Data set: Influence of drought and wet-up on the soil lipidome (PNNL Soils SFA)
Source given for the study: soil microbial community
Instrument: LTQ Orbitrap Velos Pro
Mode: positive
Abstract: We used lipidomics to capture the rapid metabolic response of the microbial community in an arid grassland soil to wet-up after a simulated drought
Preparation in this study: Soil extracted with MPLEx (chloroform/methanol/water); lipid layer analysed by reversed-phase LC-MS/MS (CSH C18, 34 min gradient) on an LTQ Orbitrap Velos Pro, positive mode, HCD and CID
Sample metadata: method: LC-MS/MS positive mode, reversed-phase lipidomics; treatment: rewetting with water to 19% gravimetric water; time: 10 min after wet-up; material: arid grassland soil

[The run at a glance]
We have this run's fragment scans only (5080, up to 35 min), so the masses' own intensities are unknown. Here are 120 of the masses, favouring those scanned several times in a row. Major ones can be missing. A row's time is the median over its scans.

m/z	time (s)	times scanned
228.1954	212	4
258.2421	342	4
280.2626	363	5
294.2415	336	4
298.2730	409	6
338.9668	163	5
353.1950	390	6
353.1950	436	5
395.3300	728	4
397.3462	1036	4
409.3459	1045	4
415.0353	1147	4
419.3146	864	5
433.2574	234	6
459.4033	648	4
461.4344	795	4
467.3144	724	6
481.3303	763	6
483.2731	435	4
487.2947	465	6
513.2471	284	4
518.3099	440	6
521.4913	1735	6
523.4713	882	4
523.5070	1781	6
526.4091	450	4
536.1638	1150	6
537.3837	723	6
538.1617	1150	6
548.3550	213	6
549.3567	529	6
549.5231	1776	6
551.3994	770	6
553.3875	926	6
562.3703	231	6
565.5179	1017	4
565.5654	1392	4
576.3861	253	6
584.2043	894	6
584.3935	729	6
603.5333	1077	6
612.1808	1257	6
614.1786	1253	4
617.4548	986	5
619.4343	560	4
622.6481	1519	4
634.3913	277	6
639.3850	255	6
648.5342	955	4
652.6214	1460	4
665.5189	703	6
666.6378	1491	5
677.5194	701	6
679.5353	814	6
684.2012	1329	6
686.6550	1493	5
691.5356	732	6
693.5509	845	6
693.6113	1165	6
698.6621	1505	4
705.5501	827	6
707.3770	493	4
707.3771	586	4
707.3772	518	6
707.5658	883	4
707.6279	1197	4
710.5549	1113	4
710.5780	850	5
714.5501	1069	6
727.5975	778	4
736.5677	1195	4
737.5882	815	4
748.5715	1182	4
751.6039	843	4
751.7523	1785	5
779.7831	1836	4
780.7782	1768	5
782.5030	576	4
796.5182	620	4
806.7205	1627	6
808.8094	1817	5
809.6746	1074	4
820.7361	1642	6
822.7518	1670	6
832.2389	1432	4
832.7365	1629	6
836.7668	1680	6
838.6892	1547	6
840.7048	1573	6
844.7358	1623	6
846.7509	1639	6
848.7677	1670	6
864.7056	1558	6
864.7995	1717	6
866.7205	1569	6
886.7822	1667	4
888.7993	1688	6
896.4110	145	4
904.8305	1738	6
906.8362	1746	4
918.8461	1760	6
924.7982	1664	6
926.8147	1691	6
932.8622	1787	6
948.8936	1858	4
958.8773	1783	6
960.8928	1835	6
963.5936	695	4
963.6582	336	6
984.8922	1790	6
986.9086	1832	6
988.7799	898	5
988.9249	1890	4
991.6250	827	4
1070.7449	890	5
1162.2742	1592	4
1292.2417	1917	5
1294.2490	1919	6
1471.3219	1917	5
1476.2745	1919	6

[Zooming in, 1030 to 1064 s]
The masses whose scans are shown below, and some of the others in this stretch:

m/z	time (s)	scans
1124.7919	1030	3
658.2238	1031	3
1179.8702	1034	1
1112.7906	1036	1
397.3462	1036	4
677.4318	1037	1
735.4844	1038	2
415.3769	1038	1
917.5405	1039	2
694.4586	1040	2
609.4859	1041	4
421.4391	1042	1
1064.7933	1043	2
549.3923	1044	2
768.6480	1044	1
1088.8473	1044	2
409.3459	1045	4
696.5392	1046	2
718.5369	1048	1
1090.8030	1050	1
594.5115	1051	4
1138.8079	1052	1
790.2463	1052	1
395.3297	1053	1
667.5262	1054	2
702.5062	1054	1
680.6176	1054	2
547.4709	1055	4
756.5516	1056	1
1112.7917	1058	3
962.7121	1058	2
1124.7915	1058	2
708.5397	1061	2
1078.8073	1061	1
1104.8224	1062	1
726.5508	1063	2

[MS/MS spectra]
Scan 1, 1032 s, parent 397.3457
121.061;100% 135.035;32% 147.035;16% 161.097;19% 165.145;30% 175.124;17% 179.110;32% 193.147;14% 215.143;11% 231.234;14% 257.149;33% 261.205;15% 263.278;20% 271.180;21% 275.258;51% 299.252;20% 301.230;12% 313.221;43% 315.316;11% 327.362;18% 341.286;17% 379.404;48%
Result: Composition C28H45O+; not identified further. This scan alone may not settle the call. Much of the strong signal is not assigned to this ion.

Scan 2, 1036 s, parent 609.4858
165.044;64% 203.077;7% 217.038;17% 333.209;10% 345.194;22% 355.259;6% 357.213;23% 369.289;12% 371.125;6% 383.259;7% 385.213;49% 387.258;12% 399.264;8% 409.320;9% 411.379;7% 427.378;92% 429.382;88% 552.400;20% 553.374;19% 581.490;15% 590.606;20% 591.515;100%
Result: Best ion formula, uncertain: C40H65O4+. This scan alone may not settle the call. Much of the strong signal is not assigned to this ion.

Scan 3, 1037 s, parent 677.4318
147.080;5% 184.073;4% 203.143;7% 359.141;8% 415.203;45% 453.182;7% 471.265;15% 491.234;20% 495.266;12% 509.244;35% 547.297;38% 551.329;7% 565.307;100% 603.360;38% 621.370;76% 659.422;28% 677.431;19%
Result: Best ion formula, uncertain: C42H62O5P+.
Peaks: 147.080 = C10H11O+; 203.143 = C14H19O+; 359.141 = C20H24O4P+; 415.203 = C24H32O4P+; 453.182 = C26H30O5P+; 471.265 = C28H40O4P+; 491.234 = C30H36O4P+; 495.266 = C30H40O4P+; 509.244 = C30H38O5P+; 547.297 = C34H44O4P+; 551.329 = C34H48O4P+; 565.307 = C34H46O5P+; 603.360 = C38H52O4P+; 621.370 = C38H54O5P+; 659.422 = C42H60O4P+; 677.431 = C42H62O5P+ precursor

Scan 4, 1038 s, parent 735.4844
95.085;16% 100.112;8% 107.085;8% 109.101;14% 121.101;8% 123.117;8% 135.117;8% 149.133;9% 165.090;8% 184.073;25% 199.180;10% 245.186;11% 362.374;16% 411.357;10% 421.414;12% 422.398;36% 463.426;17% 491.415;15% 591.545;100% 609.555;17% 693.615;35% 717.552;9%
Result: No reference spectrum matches. Formula: undetermined. Small ions: 135.117 C10H15+, 123.117 C9H15+, 121.101 C9H13+, 109.101 C8H13+, 107.085 C8H11+, 100.112 C6H14N+, 95.085 C7H11+.

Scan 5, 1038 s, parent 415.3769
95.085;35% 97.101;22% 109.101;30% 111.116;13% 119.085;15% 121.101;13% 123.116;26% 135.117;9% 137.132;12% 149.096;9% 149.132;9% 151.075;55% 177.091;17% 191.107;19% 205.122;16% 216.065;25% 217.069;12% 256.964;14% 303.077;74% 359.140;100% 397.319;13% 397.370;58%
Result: Ion C25H51O4+, likely [M+H]+ of C25H50O4; structure open.

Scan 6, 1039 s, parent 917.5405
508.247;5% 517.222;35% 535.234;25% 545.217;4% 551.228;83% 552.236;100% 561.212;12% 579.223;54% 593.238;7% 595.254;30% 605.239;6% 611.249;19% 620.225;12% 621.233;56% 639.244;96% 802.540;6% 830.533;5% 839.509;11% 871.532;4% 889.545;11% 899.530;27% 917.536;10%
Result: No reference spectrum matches. Formula: undetermined. Mass differences fit H2O to 899.530, CO to 889.545.

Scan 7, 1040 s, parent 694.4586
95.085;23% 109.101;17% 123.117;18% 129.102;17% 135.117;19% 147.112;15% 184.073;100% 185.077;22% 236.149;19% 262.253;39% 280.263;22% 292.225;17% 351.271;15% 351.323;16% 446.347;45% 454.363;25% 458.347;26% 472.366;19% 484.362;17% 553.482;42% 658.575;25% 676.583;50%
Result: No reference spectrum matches. Formula: undetermined. Small ions: 135.117 C10H15+, 129.102 C6H13N2O+, 123.117 C9H15+, 109.101 C8H13+, 95.085 C7H11+.

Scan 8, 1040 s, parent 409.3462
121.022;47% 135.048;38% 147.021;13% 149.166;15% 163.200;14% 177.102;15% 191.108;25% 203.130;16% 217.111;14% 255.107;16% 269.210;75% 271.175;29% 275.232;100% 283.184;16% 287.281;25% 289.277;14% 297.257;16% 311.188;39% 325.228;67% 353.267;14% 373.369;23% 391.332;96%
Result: Composition C29H45O+; not identified further. This scan alone may not settle the call. Much of the strong signal is not assigned to this ion.

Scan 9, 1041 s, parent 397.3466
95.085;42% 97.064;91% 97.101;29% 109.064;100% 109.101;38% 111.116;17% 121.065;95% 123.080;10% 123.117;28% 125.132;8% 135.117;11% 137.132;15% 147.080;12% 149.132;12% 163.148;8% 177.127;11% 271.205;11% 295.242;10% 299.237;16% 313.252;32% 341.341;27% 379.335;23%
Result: Composition C28H45O+; not identified further. This scan alone may not settle the call.
Structure candidates for C28H44O [M+H]+, most likely first: CCC(CCC(C)C1CCC2C1CCC1C2CCC2=CC(=O)C=CC21C)C(C)C: 0.07; CC(C)C(C)CCC(C)C1CCC2C3CCC4=CC(=O)C=CC4(C)C3CCC12C (in silico): 0.07; none of these: 0.86
Peaks: 95.085 = C7H11+; 97.064 = C6H9O+; 97.101 = C7H13+; 109.064 = C7H9O+; 109.101 = C8H13+; 111.116 = C8H15+; 121.065 = C8H9O+; 123.080 = C8H11O+; 123.117 = C9H15+; 125.132 = C9H17+; 135.117 = C10H15+; 137.132 = C10H17+; 147.080 = C10H11O+; 149.132 = C11H17+; 163.148 = C12H19+; 177.127 = C12H17O+; 271.205 = C19H27O+; 295.242 = C22H31+; 299.237 = C21H31O+; 313.252 = C22H33O+; 379.335 = C28H43+

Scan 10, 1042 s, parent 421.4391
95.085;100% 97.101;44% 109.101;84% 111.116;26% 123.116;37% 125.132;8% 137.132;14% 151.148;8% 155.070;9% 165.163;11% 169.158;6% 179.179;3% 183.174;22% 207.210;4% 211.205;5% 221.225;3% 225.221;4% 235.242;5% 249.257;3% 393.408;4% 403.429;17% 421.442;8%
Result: Ion C29H57O+, likely [M+H]+ of C29H56O; structure open.
Structure candidates for C29H56O [M+H]+, most likely first: nonacos-10-en-2-one, CCCCCCCCCCCCCCCCCCC=CCCCCCCCC(C)=O: 0.18; none of these: 0.82
Peaks: 95.085 = C7H11+; 97.101 = C7H13+; 109.101 = C8H13+; 111.116 = C8H15+; 123.116 = C9H15+; 125.132 = C9H17+; 137.132 = C10H17+; 151.148 = C11H19+; 165.163 = C12H21+; 169.158 = C11H21O+; 183.174 = C12H23O+; 207.210 = C15H27+; 211.205 = C14H27O+; 235.242 = C17H31+; 403.429 = C29H55+; 421.442 = C29H57O+ precursor

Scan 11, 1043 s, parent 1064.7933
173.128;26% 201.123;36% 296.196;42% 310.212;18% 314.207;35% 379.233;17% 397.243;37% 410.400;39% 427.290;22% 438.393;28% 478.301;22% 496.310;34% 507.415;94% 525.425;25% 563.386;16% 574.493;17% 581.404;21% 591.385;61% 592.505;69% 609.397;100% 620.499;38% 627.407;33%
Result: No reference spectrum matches. Formula: undetermined. Small ions: 173.128 C8H17N2O2+.

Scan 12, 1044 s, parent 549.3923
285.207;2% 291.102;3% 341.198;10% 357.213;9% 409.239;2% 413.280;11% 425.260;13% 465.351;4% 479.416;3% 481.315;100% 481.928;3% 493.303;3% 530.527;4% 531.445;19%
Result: Best ion formula, uncertain: C36H53O4+. This scan alone may not settle the call. Much of the strong signal is not assigned to this ion.

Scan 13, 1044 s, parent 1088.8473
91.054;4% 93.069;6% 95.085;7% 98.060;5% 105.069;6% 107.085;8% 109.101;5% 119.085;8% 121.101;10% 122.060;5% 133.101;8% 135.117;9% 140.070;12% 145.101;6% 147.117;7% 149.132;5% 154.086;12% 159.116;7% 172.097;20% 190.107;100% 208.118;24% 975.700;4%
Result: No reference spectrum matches. Formula: undetermined. Small ions: 172.097 C8H14NO3+, 159.116 C12H15+, 154.086 C8H12NO2+, 147.117 C11H15+, 145.101 C11H13+, 140.070 C7H10NO2+, 135.117 C10H15+, 133.101 C10H13+, 121.101 C9H13+, 119.085 C9H11+, 109.101 C8H13+, 107.085 C8H11+, 105.069 C8H9+, 98.060 C5H8NO+, 95.085 C7H11+, 93.069 C7H9+.

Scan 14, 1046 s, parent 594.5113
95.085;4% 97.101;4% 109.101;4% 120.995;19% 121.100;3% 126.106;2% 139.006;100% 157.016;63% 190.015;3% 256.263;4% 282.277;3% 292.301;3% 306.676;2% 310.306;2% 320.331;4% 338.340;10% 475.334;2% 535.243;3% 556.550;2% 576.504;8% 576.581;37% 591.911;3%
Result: Reads as inorganic or metal-containing ion. This scan alone may not settle the call.

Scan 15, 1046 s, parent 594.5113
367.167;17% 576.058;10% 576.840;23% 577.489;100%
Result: Reads as inorganic or metal-containing ion. This scan alone may not settle the call.

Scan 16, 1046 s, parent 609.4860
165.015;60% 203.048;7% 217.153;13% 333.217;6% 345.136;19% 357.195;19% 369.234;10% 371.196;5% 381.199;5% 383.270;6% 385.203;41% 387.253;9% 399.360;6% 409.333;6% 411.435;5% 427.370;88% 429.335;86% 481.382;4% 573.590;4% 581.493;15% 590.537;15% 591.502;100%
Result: Best ion formula, uncertain: C40H65O4+. Much of the strong signal is not assigned to this ion.

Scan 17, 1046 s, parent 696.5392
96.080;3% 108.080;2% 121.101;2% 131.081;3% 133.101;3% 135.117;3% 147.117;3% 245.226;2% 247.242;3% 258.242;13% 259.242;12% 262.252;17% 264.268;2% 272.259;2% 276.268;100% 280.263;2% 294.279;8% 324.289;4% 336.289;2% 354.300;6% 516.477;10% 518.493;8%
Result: Tentatively the lipid HexCer 34:3;O2 (C40H73NO8, [M+H]+).
Peaks: 258.242 = C15H32NO2+; 259.242 = C19H31+; 262.252 = C18H32N+; 276.268 = C19H34N+; 294.279 = C19H36NO+; 324.289 = C20H38NO2+; 354.300 = C21H40NO3+; 516.477 = C34H62NO2+; 518.493 = C34H64NO2+

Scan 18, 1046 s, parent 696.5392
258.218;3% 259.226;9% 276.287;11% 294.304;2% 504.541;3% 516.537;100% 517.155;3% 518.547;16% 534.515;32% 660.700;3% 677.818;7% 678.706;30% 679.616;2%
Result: Reads as inorganic or metal-containing ion.

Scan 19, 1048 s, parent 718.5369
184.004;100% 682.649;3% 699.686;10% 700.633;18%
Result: Best ion formula, uncertain: C39H77NO8P+. This scan alone may not settle the call.

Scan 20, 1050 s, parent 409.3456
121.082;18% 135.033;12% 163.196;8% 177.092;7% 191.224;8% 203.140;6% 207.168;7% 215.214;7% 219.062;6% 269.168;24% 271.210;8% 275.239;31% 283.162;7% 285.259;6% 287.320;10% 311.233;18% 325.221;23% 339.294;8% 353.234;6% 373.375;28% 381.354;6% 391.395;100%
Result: Composition C29H45O+; not identified further. This scan alone may not settle the call. Much of the strong signal is not assigned to this ion.

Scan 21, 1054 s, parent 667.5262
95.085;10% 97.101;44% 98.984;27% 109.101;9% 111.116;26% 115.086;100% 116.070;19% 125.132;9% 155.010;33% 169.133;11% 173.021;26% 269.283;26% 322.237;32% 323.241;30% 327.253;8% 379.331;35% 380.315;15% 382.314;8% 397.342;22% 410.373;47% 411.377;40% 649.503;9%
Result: Best ion formula, uncertain: C36H76O8P+.
Peaks: 95.085 = C7H11+; 97.101 = C7H13+; 98.984 = H4O4P+; 109.101 = C8H13+; 111.116 = C8H15+; 125.132 = C9H17+; 155.010 = C3H8O5P+; 173.021 = C3H10O6P+; 269.283 = C18H37O+; 327.253 = C19H35O4+; 379.331 = C21H48O3P+

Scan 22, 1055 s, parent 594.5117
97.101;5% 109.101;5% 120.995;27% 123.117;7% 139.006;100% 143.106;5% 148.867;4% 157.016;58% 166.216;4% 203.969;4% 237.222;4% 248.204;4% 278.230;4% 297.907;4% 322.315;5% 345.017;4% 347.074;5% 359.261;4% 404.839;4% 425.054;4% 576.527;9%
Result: Reads as inorganic or metal-containing ion. This scan alone may not settle the call.

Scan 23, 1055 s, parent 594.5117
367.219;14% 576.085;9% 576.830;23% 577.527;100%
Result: Reads as inorganic or metal-containing ion.

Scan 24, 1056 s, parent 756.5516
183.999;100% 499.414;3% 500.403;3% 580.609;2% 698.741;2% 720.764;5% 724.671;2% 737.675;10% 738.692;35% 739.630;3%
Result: Best ion formula, uncertain: C42H79NO8P+. This scan alone may not settle the call.

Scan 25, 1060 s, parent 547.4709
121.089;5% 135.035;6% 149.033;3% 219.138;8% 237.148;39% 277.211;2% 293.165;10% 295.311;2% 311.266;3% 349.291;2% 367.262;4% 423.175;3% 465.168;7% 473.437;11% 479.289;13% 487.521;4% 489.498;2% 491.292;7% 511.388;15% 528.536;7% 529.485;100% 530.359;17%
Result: Composition C35H63O4+; not identified further. This scan alone may not settle the call. Much of the strong signal is not assigned to this ion.

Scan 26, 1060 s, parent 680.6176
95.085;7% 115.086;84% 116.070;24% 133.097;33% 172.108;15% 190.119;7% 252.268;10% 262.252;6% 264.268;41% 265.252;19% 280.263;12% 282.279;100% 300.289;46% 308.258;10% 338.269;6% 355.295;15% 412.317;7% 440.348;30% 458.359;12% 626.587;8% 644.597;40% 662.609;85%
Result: Likely the lipid Cer 42:2;O4 (C42H81NO5, [M+H]+).
Peaks: 95.085 = C7H11+; 116.070 = C5H10NO2+; 252.268 = C17H34N+; 262.252 = C18H32N+; 264.268 = C18H34N+; 265.252 = C18H33O+; 280.263 = C18H34NO+; 282.279 = C18H36NO+; 300.289 = C18H38NO2+; 308.258 = C19H34NO2+; 338.269 = C20H36NO3+; 626.587 = C42H76NO2+; 644.597 = C42H78NO3+; 662.609 = C42H80NO4+

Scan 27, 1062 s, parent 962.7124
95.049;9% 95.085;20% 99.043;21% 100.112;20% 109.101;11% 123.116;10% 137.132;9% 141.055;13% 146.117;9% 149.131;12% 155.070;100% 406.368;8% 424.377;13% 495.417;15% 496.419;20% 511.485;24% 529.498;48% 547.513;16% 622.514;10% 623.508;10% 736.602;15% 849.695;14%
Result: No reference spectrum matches. Formula: undetermined. Small ions: 155.070 C8H11O3+, 141.055 C7H9O3+, 137.132 C10H17+, 123.116 C9H15+, 109.101 C8H13+, 100.112 C6H14N+, 95.085 C7H11+, 95.049 C6H7O+.

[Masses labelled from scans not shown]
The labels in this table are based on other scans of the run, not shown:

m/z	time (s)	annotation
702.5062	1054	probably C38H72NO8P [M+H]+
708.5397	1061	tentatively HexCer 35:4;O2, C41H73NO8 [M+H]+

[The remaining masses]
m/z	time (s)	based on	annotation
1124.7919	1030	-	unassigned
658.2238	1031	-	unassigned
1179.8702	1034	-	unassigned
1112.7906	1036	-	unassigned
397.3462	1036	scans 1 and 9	probably C28H45O+ (the spectrum may be mixed)
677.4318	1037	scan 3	tentatively C42H62O5P+
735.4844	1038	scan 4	unassigned
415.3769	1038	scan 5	probably C25H50O4 [M+H]+
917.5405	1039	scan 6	unassigned
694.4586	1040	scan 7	unassigned
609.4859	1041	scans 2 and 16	tentatively C40H65O4+ (the spectrum may be mixed)
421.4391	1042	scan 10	probably C29H56O [M+H]+
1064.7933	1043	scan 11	unassigned
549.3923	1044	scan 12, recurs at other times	tentatively C36H53O4+ (the spectrum may be mixed) (perhaps background, or a peak's tail)
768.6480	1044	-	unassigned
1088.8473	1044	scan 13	unassigned
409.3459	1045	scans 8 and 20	probably C29H45O+ (the spectrum may be mixed)
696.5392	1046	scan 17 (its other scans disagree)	tentatively HexCer 34:3;O2, C40H73NO8 [M+H]+
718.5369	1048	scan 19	tentatively C39H77NO8P+
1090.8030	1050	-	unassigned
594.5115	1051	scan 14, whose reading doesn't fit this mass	unassigned
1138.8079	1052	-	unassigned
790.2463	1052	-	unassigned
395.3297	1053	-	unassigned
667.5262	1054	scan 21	tentatively C36H76O8P+
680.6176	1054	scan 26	likely Cer 42:2;O4, C42H81NO5 [M+H]+
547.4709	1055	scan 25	probably C35H63O4+ (the spectrum may be mixed)
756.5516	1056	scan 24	tentatively C42H79NO8P+
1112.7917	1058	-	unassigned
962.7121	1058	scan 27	unassigned
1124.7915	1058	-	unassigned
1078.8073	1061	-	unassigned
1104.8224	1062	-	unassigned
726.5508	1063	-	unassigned